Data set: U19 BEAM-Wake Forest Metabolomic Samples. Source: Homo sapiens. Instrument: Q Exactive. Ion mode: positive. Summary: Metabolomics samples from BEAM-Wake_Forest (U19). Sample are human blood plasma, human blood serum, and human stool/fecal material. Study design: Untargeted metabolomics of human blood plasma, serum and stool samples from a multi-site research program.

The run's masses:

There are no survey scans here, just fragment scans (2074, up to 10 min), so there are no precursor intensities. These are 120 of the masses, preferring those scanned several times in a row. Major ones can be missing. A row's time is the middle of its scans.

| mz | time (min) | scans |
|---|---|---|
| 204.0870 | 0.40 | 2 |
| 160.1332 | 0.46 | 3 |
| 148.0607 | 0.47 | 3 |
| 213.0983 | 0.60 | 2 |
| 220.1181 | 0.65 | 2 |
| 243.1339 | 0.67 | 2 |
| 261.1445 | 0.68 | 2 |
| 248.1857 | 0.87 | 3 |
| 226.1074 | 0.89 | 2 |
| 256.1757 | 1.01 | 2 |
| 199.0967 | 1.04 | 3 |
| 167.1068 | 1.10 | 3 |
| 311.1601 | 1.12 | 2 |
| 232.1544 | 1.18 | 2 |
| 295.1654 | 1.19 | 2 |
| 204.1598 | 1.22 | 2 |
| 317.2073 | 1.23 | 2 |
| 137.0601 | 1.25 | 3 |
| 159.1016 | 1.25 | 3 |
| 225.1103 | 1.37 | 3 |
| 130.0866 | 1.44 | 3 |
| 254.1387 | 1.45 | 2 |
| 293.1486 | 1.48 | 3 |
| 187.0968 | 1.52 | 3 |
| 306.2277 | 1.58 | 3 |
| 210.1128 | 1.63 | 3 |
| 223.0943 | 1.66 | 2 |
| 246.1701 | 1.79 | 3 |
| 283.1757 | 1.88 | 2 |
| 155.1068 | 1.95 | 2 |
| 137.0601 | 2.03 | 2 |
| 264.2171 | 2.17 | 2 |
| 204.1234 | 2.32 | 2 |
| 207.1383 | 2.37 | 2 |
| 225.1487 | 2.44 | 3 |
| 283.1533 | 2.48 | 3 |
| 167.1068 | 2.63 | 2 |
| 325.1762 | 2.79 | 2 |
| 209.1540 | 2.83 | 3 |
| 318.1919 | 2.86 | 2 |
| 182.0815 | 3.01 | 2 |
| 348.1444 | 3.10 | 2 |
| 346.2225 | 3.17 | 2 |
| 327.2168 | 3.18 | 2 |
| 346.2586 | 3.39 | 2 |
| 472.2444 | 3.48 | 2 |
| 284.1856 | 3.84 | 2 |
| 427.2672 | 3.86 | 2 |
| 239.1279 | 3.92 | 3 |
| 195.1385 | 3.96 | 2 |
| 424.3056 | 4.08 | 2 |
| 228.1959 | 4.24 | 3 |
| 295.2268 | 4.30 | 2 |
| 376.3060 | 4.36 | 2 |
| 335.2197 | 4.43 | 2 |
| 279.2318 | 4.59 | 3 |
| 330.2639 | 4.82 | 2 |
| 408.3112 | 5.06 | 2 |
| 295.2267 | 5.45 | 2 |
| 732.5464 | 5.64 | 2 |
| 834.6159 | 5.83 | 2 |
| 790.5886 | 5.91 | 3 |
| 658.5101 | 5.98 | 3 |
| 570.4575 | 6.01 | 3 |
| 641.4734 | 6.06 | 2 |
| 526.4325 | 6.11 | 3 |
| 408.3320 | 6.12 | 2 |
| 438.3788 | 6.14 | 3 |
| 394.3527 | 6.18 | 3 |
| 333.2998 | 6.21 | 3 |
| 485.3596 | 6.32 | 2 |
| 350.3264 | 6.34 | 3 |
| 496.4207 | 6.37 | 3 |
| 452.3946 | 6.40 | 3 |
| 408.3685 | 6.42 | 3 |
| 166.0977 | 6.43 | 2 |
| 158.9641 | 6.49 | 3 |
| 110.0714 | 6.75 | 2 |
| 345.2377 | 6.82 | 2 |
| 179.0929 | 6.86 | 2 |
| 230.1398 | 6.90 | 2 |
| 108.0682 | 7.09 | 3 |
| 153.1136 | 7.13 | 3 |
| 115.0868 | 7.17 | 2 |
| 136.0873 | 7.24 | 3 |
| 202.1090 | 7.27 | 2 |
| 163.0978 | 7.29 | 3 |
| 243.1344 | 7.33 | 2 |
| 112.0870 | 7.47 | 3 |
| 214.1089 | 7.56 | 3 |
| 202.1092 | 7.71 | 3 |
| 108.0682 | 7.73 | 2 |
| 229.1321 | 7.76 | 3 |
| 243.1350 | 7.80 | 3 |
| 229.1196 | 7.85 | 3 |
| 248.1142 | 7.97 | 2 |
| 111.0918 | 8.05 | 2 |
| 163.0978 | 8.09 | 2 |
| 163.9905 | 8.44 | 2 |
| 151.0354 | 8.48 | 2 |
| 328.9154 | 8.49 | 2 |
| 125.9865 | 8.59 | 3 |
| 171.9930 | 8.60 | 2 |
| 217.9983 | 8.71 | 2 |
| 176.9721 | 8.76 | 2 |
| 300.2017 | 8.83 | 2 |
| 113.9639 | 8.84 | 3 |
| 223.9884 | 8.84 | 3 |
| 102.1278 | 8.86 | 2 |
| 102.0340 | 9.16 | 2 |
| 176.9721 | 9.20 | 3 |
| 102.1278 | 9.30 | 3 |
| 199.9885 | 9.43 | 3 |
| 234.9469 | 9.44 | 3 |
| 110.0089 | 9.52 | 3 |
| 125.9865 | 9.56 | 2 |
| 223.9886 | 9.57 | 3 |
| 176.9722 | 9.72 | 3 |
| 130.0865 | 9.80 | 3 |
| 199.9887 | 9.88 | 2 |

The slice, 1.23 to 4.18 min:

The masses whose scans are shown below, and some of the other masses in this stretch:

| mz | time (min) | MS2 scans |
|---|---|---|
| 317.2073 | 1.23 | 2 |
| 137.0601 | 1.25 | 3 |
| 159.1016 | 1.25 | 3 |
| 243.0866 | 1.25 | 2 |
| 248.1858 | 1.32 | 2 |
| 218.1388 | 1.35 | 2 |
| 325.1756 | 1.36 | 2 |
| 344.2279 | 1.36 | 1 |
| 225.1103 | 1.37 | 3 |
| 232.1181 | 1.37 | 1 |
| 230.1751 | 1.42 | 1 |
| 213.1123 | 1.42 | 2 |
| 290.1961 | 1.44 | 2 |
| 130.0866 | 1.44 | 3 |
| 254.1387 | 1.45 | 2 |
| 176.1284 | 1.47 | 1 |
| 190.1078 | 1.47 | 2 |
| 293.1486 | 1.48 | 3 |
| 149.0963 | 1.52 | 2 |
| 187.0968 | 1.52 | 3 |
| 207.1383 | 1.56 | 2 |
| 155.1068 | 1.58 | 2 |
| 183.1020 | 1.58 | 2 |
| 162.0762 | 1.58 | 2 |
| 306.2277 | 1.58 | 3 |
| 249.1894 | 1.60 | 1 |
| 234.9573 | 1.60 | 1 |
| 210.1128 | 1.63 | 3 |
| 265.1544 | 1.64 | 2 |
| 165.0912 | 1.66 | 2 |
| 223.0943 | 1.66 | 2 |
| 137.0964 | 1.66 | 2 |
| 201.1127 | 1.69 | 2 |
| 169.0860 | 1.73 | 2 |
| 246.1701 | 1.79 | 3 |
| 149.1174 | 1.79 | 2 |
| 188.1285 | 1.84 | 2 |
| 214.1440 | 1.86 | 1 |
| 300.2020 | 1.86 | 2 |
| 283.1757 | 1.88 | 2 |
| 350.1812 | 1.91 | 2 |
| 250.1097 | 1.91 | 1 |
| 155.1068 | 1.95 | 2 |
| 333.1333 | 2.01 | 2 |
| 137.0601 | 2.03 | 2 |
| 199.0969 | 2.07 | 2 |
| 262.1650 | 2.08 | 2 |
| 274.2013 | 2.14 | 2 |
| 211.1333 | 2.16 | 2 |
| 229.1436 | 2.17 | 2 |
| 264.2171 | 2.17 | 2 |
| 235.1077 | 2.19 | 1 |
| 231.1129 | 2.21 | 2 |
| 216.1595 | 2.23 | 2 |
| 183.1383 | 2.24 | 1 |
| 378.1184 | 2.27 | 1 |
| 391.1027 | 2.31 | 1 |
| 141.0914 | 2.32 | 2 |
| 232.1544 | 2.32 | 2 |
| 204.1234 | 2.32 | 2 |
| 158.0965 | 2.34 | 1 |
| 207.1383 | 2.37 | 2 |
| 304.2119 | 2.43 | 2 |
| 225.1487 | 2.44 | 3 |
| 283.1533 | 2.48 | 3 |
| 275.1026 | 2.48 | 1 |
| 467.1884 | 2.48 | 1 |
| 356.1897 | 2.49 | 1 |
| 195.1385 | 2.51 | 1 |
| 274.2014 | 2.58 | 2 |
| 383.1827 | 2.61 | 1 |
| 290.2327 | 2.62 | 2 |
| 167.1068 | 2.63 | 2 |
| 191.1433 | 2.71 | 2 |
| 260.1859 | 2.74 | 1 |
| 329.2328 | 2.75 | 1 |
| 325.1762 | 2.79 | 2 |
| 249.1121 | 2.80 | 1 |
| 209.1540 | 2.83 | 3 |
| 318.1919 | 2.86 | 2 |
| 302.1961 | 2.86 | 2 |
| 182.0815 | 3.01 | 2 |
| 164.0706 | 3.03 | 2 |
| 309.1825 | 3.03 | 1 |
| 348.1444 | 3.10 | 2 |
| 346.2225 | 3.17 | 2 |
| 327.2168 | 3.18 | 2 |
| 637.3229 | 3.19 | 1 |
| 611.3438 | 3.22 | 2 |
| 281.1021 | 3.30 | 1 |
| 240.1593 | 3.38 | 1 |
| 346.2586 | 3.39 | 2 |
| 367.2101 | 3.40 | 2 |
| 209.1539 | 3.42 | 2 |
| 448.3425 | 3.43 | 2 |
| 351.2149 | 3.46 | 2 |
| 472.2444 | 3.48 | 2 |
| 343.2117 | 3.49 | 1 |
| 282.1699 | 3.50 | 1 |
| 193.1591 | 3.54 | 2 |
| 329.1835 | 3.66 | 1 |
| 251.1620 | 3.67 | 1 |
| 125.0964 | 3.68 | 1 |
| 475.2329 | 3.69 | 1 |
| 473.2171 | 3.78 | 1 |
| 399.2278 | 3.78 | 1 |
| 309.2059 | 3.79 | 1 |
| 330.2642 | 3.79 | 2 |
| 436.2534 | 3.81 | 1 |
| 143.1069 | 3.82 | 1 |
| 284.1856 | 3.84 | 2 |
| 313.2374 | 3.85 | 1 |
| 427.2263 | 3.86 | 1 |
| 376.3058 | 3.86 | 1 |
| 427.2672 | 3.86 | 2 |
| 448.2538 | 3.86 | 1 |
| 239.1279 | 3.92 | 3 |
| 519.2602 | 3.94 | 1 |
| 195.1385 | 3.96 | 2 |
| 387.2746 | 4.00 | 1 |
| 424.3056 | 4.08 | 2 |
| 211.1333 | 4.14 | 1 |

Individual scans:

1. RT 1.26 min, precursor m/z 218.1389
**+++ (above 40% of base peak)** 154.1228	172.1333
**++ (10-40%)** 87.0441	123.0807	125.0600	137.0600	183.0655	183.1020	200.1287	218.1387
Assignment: The ion is C10H20NO4+. Likely class: Carboxylic acids and derivatives.
Peak formulas, by exact mass:
218.1387 C10H20NO4+ (precursor)
200.1287 C10H18NO3+
183.1020 C10H15O3+
172.1333 C9H18NO2+
154.1228 C9H16NO+
137.0600 C8H9O2+
125.0600 C7H9O2+
123.0807 C8H11O+
87.0441 C4H7O2+

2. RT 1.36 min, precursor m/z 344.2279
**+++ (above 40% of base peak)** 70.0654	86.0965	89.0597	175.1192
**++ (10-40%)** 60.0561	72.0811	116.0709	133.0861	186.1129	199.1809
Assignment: Best ion formula, uncertain: C15H30N5O4+.
Peak formulas, by exact mass:
199.1809 C11H23N2O+
186.1129 C9H16NO3+
175.1192 C6H15N4O2+
116.0709 C5H10NO2+
86.0965 C5H12N+
72.0811 C4H10N+
70.0654 C4H8N+

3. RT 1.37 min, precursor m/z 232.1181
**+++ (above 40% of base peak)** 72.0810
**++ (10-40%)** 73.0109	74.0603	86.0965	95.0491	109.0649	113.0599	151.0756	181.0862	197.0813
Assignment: The ion is C10H18NO5+. Likely class: Carboxylic acids and derivatives.
Peak formulas, by exact mass:
197.0813 C10H13O4+
151.0756 C9H11O2+
113.0599 C6H9O2+
109.0649 C7H9O+
95.0491 C6H7O+
86.0965 C5H12N+
74.0603 C3H8NO+
72.0810 C4H10N+

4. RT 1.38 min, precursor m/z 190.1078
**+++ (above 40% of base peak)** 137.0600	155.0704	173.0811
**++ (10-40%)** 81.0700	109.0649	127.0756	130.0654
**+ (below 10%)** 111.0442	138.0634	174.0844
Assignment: Ion C8H16NO4+, likely [M+NH4]+ of C8H12O4; structure open.
Peak formulas, by exact mass:
173.0811 C8H13O4+
155.0704 C8H11O3+
137.0600 C8H9O2+
127.0756 C7H11O2+
111.0442 C6H7O2+
109.0649 C7H9O+
81.0700 C6H9+

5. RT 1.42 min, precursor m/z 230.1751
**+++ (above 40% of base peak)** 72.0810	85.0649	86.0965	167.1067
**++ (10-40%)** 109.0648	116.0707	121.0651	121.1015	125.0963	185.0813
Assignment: The ion is C12H24NO3+.
Peak formulas, by exact mass:
167.1067 C10H15O2+
125.0963 C8H13O+
121.1015 C9H13+
121.0651 C8H9O+
109.0648 C7H9O+
85.0649 C5H9O+

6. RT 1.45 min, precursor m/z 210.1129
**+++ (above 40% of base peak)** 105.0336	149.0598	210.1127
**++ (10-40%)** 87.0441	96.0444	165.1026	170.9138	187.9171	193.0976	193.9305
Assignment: The ion is C11H16NO3+.
Structure candidates for C11H15NO3 [M+H]+, most likely first:
N,N-bis(2-hydroxyethyl)benzamide, O=C(c1ccccc1)N(CCO)CCO (21%)
none of these (79%)
Peak formulas, by exact mass:
210.1127 C11H16NO3+ (precursor)
149.0598 C9H9O2+
105.0336 C7H5O+
96.0444 C5H6NO+
87.0441 C4H7O2+

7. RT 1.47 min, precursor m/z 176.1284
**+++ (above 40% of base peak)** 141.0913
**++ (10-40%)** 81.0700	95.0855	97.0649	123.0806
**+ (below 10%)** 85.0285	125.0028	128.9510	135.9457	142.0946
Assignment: Ion C8H18NO3+, likely [M+NH4]+ of C8H14O3; structure open.
Structure candidates for C8H14O3 [M+NH4]+, most likely first:
5-ethyl-5-[(1R)-1-hydroxyethyl]oxolan-2-one, CCC1(C(C)O)CCC(=O)O1 (5%)
4-ethyl-5-oxohexanoic acid, CCC(CCC(=O)O)C(C)=O (5%)
6-(1-hydroxyethyl)-5-methyloxan-2-one, CC(O)C1OC(=O)CCC1C (4%)
none of these (86%)
Peak formulas, by exact mass:
141.0913 C8H13O2+
123.0806 C8H11O+
97.0649 C6H9O+
95.0855 C7H11+
81.0700 C6H9+

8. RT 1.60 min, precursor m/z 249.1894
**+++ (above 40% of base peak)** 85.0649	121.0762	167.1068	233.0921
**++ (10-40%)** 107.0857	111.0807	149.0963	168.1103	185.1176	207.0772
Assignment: No confident formula. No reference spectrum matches.

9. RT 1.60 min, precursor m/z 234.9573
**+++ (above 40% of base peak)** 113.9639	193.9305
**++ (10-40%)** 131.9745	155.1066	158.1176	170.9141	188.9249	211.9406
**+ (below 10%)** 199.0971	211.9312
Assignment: Reads as inorganic or metal-containing ion.

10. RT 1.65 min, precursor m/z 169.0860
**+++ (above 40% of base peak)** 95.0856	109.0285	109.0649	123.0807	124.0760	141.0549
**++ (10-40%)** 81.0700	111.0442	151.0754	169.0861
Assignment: Ion C9H13O3+, likely [M+H]+ of C9H12O3; structure open.
Peak formulas, by exact mass:
169.0861 C9H13O3+ (precursor)
151.0754 C9H11O2+
141.0549 C7H9O3+
123.0807 C8H11O+
111.0442 C6H7O2+
109.0649 C7H9O+
109.0285 C6H5O2+
95.0856 C7H11+
81.0700 C6H9+

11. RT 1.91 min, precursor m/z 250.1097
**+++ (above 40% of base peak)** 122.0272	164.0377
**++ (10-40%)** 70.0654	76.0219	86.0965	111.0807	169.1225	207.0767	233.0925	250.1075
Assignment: Ion C10H20NO4S+, likely [M+H]+ of C10H19NO4S; structure open. A better scan would help confirm this.
Structure candidates for C10H19NO4S [M+H]+, most likely first:
N-acetylfelinine*, CC(=O)NC(CSC(C)(C)CCO)C(=O)O (12%)
CC(=O)NC(CSCCC(C)(C)O)C(=O)O (3%)
none of these (85%)
Peak formulas, by exact mass:
169.1225 C10H17O2+
164.0377 C5H10NO3S+
122.0272 C3H8NO2S+
111.0807 C7H11O+
86.0965 C5H12N+
76.0219 C2H6NS+
70.0654 C4H8N+

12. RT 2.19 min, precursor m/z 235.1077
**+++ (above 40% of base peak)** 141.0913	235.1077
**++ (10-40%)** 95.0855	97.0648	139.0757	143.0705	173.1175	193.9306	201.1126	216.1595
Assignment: Ion C12H15N2O3+, likely [M+H]+ of C12H14N2O3; structure open.
Peak formulas, by exact mass:
235.1077 C12H15N2O3+ (precursor)
143.0705 C7H11O3+
141.0913 C8H13O2+
139.0757 C8H11O2+
97.0648 C6H9O+
95.0855 C7H11+

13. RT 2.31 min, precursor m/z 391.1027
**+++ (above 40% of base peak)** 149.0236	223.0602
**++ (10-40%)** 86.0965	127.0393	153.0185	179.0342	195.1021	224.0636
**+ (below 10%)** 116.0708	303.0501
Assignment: Small ions: 127.0393 C6H7O3+, 116.0708 C5H10NO2+, 86.0965 C5H12N+. No confident formula. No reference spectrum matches.

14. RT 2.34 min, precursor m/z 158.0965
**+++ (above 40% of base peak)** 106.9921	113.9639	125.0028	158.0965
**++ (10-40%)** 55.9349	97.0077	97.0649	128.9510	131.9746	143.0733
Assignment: Best ion formula, uncertain: C11H12N+. The call may need more than this one scan. Some main peaks are unassigned, so the spectrum may be mixed.

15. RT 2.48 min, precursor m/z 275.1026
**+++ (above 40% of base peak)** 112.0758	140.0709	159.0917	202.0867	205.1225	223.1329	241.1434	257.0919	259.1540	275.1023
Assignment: Losses from the precursor: H2O to 257.0919. Small ions: 159.0917 C10H11N2+, 140.0709 C7H10NO2+, 112.0758 C6H10NO+. No confident formula. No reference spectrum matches.

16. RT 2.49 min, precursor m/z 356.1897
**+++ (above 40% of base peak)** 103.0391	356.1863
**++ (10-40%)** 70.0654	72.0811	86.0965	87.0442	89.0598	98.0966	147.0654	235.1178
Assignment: Small ions: 147.0654 C6H11O4+, 103.0391 C4H7O3+, 98.0966 C6H12N+, 89.0598 C4H9O2+, 87.0442 C4H7O2+, 86.0965 C5H12N+, 72.0811 C4H10N+, 70.0654 C4H8N+. Formula candidates: C18H30NO4S+, score 0.33. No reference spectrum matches.

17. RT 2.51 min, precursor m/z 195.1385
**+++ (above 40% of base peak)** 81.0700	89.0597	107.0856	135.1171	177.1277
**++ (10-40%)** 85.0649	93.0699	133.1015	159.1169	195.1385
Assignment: Ion C12H19O2+, likely [M+H]+ of C12H18O2; structure open.
Peak formulas, by exact mass:
195.1385 C12H19O2+ (precursor)
177.1277 C12H17O+
159.1169 C12H15+
135.1171 C10H15+
133.1015 C10H13+
107.0856 C8H11+
93.0699 C7H9+
85.0649 C5H9O+
81.0700 C6H9+

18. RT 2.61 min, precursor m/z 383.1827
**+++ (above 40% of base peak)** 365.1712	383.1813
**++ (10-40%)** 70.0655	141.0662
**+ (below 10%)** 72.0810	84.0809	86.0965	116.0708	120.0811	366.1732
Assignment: Small ions: 141.0662 C6H9N2O2+, 120.0811 C8H10N+, 116.0708 C5H10NO2+, 86.0965 C5H12N+, 84.0809 C5H10N+, 72.0810 C4H10N+, 70.0655 C4H8N+. Formula candidates: C19H31N2O2S2+, score 0.25. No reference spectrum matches.

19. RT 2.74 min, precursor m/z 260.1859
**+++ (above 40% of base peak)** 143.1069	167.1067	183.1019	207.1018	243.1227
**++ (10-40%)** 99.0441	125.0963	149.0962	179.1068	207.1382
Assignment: Ion C13H26NO4+, likely [M+NH4]+ of C13H22O4; structure open.
Peak formulas, by exact mass:
207.1382 C13H19O2+
183.1019 C10H15O3+
179.1068 C11H15O2+
167.1067 C10H15O2+
149.0962 C10H13O+
143.1069 C8H15O2+
125.0963 C8H13O+
99.0441 C5H7O2+

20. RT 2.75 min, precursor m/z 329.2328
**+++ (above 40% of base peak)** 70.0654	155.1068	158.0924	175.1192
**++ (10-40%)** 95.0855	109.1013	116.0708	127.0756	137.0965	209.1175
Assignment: Small ions: 155.1068 C9H15O2+, 137.0965 C9H13O+, 127.0756 C7H11O2+, 116.0708 C5H10NO2+, 109.1013 C8H13+, 95.0855 C7H11+, 70.0654 C4H8N+. No confident formula. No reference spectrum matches.

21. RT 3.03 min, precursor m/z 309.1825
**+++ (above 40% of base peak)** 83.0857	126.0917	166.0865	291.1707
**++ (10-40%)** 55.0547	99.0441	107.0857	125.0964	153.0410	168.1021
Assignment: Small ions: 166.0865 C9H12NO2+, 126.0917 C7H12NO+, 125.0964 C8H13O+, 107.0857 C8H11+, 99.0441 C5H7O2+, 83.0857 C6H11+, 55.0547 C4H7+. No confident formula. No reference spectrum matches.

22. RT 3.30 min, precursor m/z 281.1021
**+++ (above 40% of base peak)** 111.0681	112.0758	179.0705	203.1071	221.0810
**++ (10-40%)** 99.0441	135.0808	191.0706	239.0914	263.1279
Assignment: Best ion formula, uncertain: C14H17O6+.
Peak formulas, by exact mass:
239.0914 C12H15O5+
221.0810 C12H13O4+
203.1071 C13H15O2+
191.0706 C11H11O3+
179.0705 C10H11O3+
135.0808 C9H11O+
99.0441 C5H7O2+

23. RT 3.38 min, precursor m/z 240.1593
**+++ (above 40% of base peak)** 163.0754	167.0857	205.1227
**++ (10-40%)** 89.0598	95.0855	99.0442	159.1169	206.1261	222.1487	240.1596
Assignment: The ion is C13H22NO3+.
Peak formulas, by exact mass:
240.1596 C13H22NO3+ (precursor)
222.1487 C13H20NO2+
205.1227 C13H17O2+
163.0754 C10H11O2+
159.1169 C12H15+
99.0442 C5H7O2+
95.0855 C7H11+

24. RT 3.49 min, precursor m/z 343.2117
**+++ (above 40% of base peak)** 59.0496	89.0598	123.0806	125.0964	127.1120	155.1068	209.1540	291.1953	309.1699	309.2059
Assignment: The ion is C18H31O6+.
Peak formulas, by exact mass:
309.1699 C17H25O5+
209.1540 C13H21O2+
155.1068 C9H15O2+
127.1120 C8H15O+
125.0964 C8H13O+
123.0806 C8H11O+
89.0598 C4H9O2+
59.0496 C3H7O+

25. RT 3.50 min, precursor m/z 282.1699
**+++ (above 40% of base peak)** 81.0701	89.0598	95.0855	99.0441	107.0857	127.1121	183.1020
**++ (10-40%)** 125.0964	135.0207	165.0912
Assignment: The ion is C15H24NO4+.
Peak formulas, by exact mass:
183.1020 C10H15O3+
165.0912 C10H13O2+
127.1121 C8H15O+
125.0964 C8H13O+
107.0857 C8H11+
99.0441 C5H7O2+
95.0855 C7H11+
81.0701 C6H9+

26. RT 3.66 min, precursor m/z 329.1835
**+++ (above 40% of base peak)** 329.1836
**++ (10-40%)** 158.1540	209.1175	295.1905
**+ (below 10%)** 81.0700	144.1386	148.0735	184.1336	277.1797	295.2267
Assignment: Best ion formula, uncertain: C17H26N2NaO3+. Another ion of the same compound would help confirm this.
Peak formulas, by exact mass:
329.1836 C17H26N2NaO3+ (precursor)
277.1797 C17H25O3+
209.1175 C12H17O3+
184.1336 C10H18NO2+
158.1540 C9H20NO+
148.0735 C7H11NNaO+
144.1386 C8H18NO+
81.0700 C6H9+

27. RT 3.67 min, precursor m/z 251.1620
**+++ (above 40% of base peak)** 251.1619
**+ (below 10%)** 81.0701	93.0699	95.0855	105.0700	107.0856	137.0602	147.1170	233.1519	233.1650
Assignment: Best ion formula, uncertain: C13H24NaO3+.
Peak formulas, by exact mass:
251.1619 C13H24NaO3+ (precursor)
233.1519 C13H22NaO2+
147.1170 C11H15+
107.0856 C8H11+
105.0700 C8H9+
95.0855 C7H11+
93.0699 C7H9+
81.0701 C6H9+

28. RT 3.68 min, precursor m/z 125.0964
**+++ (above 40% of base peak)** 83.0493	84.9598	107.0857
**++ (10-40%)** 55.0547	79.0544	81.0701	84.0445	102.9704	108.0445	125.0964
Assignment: Ion C8H13O+, likely [M+H]+ of C8H12O; structure open.

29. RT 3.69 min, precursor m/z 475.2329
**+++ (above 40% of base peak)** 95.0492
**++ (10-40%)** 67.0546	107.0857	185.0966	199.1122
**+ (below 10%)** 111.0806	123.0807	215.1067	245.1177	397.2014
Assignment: Ion C26H35O8+, likely [M+H]+ of C26H34O8; structure open.
Peak formulas, by exact mass:
397.2014 C24H29O5+
245.1177 C15H17O3+
215.1067 C14H15O2+
199.1122 C14H15O+
185.0966 C13H13O+
123.0807 C8H11O+
111.0806 C7H11O+
107.0857 C8H11+
95.0492 C6H7O+
67.0546 C5H7+

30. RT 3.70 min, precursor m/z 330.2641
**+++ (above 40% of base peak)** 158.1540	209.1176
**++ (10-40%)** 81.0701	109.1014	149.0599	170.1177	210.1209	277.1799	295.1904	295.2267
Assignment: Ion C18H36NO4+, likely [M+H]+ of C18H35NO4; structure open.
Peak formulas, by exact mass:
295.2267 C18H31O3+
170.1177 C9H16NO2+
158.1540 C9H20NO+
149.0599 C9H9O2+
109.1014 C8H13+
81.0701 C6H9+

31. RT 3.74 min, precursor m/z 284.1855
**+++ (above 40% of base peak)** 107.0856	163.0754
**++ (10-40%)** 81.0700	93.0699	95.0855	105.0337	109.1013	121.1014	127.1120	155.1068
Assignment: Ion C15H26NO4+, likely [M+NH4]+ of C15H22O4; structure open.
Peak formulas, by exact mass:
155.1068 C9H15O2+
127.1120 C8H15O+
121.1014 C9H13+
109.1013 C8H13+
107.0856 C8H11+
105.0337 C7H5O+
95.0855 C7H11+
93.0699 C7H9+
81.0700 C6H9+

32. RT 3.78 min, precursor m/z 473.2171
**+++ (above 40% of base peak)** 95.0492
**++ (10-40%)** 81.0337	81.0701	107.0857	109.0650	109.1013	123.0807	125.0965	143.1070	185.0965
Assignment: Ion C26H33O8+, likely [M+H]+ of C26H32O8; structure open.
Peak formulas, by exact mass:
185.0965 C13H13O+
143.1070 C8H15O2+
125.0965 C8H13O+
123.0807 C8H11O+
109.1013 C8H13+
109.0650 C7H9O+
107.0857 C8H11+
95.0492 C6H7O+
81.0701 C6H9+
81.0337 C5H5O+

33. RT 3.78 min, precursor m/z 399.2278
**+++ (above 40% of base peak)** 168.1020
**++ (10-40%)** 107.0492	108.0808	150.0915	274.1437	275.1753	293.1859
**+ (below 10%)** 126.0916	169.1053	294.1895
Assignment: Ion C23H31N2O4+, likely [M+H]+ of C23H30N2O4; structure open.
Peak formulas, by exact mass:
293.1859 C16H25N2O3+
275.1753 C16H23N2O2+
274.1437 C16H20NO3+
168.1020 C9H14NO2+
150.0915 C9H12NO+
126.0916 C7H12NO+
108.0808 C7H10N+
107.0492 C7H7O+

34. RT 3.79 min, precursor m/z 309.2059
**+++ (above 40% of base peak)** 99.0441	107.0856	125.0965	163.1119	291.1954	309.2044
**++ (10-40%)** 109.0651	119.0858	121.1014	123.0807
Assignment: Losses from the precursor: H2O to 291.1954. Small ions: 163.1119 C11H15O+, 125.0965 C8H13O+, 123.0807 C8H11O+, 121.1014 C9H13+, 119.0858 C9H11+, 109.0651 C7H9O+, 107.0856 C8H11+, 99.0441 C5H7O2+. No confident formula. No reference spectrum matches.

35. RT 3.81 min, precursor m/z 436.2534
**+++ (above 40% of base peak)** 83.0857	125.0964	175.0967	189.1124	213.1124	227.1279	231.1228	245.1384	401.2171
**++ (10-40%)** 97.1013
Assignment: Best ion formula, uncertain: C20H38NO9+.
Peak formulas, by exact mass:
401.2171 C20H33O8+
245.1384 C12H21O5+
231.1228 C11H19O5+
227.1279 C12H19O4+
213.1124 C11H17O4+
189.1124 C9H17O4+
175.0967 C8H15O4+
125.0964 C8H13O+
97.1013 C7H13+
83.0857 C6H11+

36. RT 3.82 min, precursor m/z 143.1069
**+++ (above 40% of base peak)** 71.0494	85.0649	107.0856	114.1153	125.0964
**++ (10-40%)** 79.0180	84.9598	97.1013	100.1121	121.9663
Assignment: Ion C8H15O2+, likely [M+H]+ of C8H14O2; structure open.
Peak formulas, by exact mass:
125.0964 C8H13O+
107.0856 C8H11+
97.1013 C7H13+
85.0649 C5H9O+
71.0494 C4H7O+

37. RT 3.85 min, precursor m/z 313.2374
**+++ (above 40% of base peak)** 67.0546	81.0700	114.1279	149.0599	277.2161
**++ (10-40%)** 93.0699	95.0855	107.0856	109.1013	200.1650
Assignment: Ion C18H33O4+, likely [M+H]+ of C18H32O4; structure open.
Peak formulas, by exact mass:
277.2161 C18H29O2+
149.0599 C9H9O2+
109.1013 C8H13+
107.0856 C8H11+
95.0855 C7H11+
93.0699 C7H9+
81.0700 C6H9+
67.0546 C5H7+

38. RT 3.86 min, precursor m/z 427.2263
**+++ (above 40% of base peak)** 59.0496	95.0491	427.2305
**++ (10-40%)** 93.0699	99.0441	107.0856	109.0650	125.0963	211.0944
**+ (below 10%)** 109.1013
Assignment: Small ions: 125.0963 C8H13O+, 109.1013 C8H13+, 109.0650 C7H9O+, 107.0856 C8H11+, 99.0441 C5H7O2+, 95.0491 C6H7O+, 93.0699 C7H9+, 59.0496 C3H7O+. No confident formula. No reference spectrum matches.

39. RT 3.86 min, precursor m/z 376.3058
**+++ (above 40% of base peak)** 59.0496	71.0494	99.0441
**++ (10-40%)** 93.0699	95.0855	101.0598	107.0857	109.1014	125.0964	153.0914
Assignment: Ion C20H42NO5+, likely [M+NH4]+ of C20H38O5; structure open.
Peak formulas, by exact mass:
153.0914 C9H13O2+
125.0964 C8H13O+
109.1014 C8H13+
107.0857 C8H11+
101.0598 C5H9O2+
99.0441 C5H7O2+
95.0855 C7H11+
93.0699 C7H9+
71.0494 C4H7O+
59.0496 C3H7O+

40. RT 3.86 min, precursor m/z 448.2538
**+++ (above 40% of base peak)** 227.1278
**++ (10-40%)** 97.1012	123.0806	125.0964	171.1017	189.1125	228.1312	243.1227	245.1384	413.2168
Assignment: Best ion formula, uncertain: C21H38NO9+.
Peak formulas, by exact mass:
413.2168 C21H33O8+
245.1384 C12H21O5+
243.1227 C12H19O5+
227.1278 C12H19O4+
189.1125 C9H17O4+
171.1017 C9H15O3+
125.0964 C8H13O+
123.0806 C8H11O+
97.1012 C7H13+

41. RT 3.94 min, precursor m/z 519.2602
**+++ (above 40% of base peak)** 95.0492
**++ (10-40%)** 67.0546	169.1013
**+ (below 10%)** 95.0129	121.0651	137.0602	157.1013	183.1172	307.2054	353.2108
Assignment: Best ion formula, uncertain: C28H39O9+. Another ion of the same compound would help confirm this.
Peak formulas, by exact mass:
353.2108 C23H29O3+
307.2054 C22H27O+
183.1172 C14H15+
169.1013 C13H13+
157.1013 C12H13+
137.0602 C8H9O2+
121.0651 C8H9O+
95.0492 C6H7O+
95.0129 C5H3O2+
67.0546 C5H7+

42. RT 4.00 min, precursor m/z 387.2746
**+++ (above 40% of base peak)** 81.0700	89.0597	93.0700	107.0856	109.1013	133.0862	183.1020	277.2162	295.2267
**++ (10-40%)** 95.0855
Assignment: Ion C21H39O6+, likely [M+H]+ of C21H38O6; structure open. A better scan would help confirm this.
Peak formulas, by exact mass:
295.2267 C18H31O3+
277.2162 C18H29O2+
183.1020 C10H15O3+
109.1013 C8H13+
107.0856 C8H11+
95.0855 C7H11+
93.0700 C7H9+
81.0700 C6H9+

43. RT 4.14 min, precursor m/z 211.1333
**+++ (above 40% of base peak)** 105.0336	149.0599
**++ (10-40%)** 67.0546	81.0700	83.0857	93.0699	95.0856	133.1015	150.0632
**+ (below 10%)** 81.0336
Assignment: Ion C12H19O3+, likely [M+H]+ of C12H18O3; structure open.
Peak formulas, by exact mass:
149.0599 C9H9O2+
133.1015 C10H13+
105.0336 C7H5O+
95.0856 C7H11+
93.0699 C7H9+
83.0857 C6H11+
81.0700 C6H9+
81.0336 C5H5O+
67.0546 C5H7+

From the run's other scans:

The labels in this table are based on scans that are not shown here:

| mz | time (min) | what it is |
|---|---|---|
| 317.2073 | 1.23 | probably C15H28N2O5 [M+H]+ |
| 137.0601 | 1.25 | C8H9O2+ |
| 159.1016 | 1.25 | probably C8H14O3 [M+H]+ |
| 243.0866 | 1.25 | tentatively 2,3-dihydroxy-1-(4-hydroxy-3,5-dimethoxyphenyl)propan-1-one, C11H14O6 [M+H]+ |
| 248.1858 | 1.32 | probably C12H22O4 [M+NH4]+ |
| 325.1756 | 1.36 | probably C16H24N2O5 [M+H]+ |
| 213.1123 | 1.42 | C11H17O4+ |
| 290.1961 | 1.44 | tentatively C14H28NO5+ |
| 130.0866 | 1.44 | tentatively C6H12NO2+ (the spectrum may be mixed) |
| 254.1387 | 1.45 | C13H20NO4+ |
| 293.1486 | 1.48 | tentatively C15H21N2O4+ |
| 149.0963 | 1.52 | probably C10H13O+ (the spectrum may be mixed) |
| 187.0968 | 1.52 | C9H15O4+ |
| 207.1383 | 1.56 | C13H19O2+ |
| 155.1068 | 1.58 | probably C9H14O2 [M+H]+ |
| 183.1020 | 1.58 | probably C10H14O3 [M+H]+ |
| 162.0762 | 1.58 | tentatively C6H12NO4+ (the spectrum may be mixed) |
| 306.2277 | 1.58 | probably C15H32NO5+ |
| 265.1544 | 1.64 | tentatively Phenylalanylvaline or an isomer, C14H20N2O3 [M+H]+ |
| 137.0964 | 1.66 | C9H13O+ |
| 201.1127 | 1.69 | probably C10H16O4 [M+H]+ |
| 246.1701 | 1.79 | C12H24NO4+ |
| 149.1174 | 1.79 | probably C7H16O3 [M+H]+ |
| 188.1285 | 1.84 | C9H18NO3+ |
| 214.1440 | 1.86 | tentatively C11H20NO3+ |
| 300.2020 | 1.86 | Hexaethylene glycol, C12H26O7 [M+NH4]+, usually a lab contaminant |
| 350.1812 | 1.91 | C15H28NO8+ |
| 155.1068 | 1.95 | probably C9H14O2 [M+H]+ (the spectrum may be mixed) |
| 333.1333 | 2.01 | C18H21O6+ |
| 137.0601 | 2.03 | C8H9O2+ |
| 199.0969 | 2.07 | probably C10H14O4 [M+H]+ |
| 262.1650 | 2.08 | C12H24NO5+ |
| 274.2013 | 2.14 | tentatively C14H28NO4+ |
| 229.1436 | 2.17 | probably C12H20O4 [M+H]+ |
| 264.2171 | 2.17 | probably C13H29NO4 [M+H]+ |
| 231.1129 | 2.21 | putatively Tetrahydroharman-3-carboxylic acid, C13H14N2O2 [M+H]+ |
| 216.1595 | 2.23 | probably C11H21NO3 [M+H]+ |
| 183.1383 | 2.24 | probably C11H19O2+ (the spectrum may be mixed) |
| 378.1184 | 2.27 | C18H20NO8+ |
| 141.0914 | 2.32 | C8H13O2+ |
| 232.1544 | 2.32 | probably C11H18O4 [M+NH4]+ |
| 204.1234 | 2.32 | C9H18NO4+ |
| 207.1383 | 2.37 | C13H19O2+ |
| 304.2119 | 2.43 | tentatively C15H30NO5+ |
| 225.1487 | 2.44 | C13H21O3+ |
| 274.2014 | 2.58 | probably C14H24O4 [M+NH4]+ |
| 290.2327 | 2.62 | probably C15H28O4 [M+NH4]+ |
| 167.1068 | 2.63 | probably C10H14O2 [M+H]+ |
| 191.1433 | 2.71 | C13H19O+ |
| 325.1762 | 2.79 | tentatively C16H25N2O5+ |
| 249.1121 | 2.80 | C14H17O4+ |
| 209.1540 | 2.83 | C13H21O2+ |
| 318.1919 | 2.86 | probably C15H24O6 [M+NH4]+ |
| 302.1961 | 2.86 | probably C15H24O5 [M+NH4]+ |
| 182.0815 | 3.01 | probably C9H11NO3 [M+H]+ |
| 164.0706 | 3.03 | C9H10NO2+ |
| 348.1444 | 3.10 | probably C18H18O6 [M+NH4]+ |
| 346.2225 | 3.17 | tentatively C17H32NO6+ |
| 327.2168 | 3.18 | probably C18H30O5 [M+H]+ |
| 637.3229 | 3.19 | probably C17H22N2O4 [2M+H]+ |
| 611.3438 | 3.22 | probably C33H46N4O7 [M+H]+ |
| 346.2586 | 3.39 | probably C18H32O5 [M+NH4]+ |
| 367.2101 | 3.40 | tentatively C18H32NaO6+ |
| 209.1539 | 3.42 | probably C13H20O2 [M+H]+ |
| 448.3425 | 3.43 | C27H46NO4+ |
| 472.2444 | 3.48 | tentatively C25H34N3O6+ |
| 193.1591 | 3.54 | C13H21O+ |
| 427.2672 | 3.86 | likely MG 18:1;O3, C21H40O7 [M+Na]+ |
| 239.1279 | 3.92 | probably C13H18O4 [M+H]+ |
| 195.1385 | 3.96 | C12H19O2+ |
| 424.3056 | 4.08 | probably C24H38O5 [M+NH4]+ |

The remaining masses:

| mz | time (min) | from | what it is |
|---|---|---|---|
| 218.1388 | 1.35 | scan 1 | C10H20NO4+ |
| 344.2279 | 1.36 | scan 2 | tentatively C15H30N5O4+ |
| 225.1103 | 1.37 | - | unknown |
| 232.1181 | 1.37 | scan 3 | C10H18NO5+ |
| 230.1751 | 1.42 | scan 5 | C12H24NO3+ |
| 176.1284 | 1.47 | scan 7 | probably C8H14O3 [M+NH4]+ |
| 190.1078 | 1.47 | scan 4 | probably C8H12O4 [M+NH4]+ |
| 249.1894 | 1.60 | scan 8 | unknown |
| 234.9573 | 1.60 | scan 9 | probably an inorganic or metal-containing ion |
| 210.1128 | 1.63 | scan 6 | C11H16NO3+ |
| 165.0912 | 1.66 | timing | probably [M+H-H2O]+ of the molecule that gives 183.1020 (C10H14O3) |
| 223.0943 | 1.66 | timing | probably [M+Na]+ of the molecule that gives 201.1127 (C10H16O4) |
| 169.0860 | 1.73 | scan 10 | probably C9H12O3 [M+H]+ |
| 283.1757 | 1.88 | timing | probably [M+H]+ of the molecule that gives 300.2020 (Hexaethylene glycol), usually a lab contaminant |
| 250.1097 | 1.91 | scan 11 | probably C10H19NO4S [M+H]+ |
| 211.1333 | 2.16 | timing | probably [M+H-H2O]+ of the molecule that gives 229.1436 (C12H20O4) |
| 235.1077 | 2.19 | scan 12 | probably C12H14N2O3 [M+H]+ |
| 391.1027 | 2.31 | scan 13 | unknown |
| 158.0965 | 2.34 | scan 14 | tentatively C11H12N+ (the spectrum may be mixed) |
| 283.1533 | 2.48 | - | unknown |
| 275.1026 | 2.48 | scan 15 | unknown |
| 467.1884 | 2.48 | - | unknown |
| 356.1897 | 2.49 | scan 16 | unknown |
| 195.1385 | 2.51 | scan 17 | probably C12H18O2 [M+H]+ |
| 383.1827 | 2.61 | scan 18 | unknown |
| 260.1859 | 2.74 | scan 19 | probably C13H22O4 [M+NH4]+ |
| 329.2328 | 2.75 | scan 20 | unknown |
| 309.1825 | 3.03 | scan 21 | unknown |
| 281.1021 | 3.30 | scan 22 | tentatively C14H17O6+ |
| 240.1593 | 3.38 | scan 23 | C13H22NO3+ |
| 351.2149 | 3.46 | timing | probably [M+Na]+ of the molecule that gives 346.2586 (C18H32O5) |
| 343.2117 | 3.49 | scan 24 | C18H31O6+ |
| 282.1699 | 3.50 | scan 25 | C15H24NO4+ |
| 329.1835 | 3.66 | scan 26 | tentatively C17H26N2NaO3+ |
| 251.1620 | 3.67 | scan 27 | tentatively C13H24NaO3+ |
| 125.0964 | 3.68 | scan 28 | probably C8H12O [M+H]+ |
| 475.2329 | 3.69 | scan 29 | probably C26H34O8 [M+H]+ |
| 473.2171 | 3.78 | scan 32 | probably C26H32O8 [M+H]+ |
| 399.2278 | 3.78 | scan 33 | probably C23H30N2O4 [M+H]+ |
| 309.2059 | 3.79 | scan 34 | unknown |
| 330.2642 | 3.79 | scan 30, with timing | probably [M+NH4]+ of the molecule that gives 313.2374 (C18H32O4) |
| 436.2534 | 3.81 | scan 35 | tentatively C20H38NO9+ |
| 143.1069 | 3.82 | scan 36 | probably C8H14O2 [M+H]+ |
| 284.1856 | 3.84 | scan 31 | probably C15H22O4 [M+NH4]+ |
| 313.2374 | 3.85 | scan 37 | probably C18H32O4 [M+H]+ |
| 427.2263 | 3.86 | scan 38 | unknown |
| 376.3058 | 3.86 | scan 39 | probably C20H38O5 [M+NH4]+ |
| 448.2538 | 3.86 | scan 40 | tentatively C21H38NO9+ |
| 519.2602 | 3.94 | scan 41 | tentatively C28H39O9+ |
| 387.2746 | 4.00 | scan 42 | probably C21H38O6 [M+H]+ |
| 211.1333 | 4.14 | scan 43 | probably C12H18O3 [M+H]+ |

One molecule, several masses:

- At 1.58 min, 2 masses probably come from one molecule, C10H14O3: 183.1020 [M+H]+ and 165.0912 [M+H-H2O]+.
- At 1.69 min, 2 masses probably come from one molecule, C10H16O4: 201.1127 [M+H]+ and 223.0943 [M+Na]+.
- At 1.86 min, 2 masses probably come from one molecule, Hexaethylene glycol (C12H26O7), usually a lab contaminant: 300.2020 [M+NH4]+ and 283.1757 [M+H]+.
- At 2.17 min, 2 masses probably come from one molecule, C12H20O4: 229.1436 [M+H]+ and 211.1333 [M+H-H2O]+.
- At 3.39 min, 2 masses probably come from one molecule, C18H32O5: 346.2586 [M+NH4]+ and 351.2149 [M+Na]+.
- At 3.85 min, 2 masses probably come from one molecule, C18H32O4: 313.2374 [M+H]+ and 330.2642 [M+NH4]+.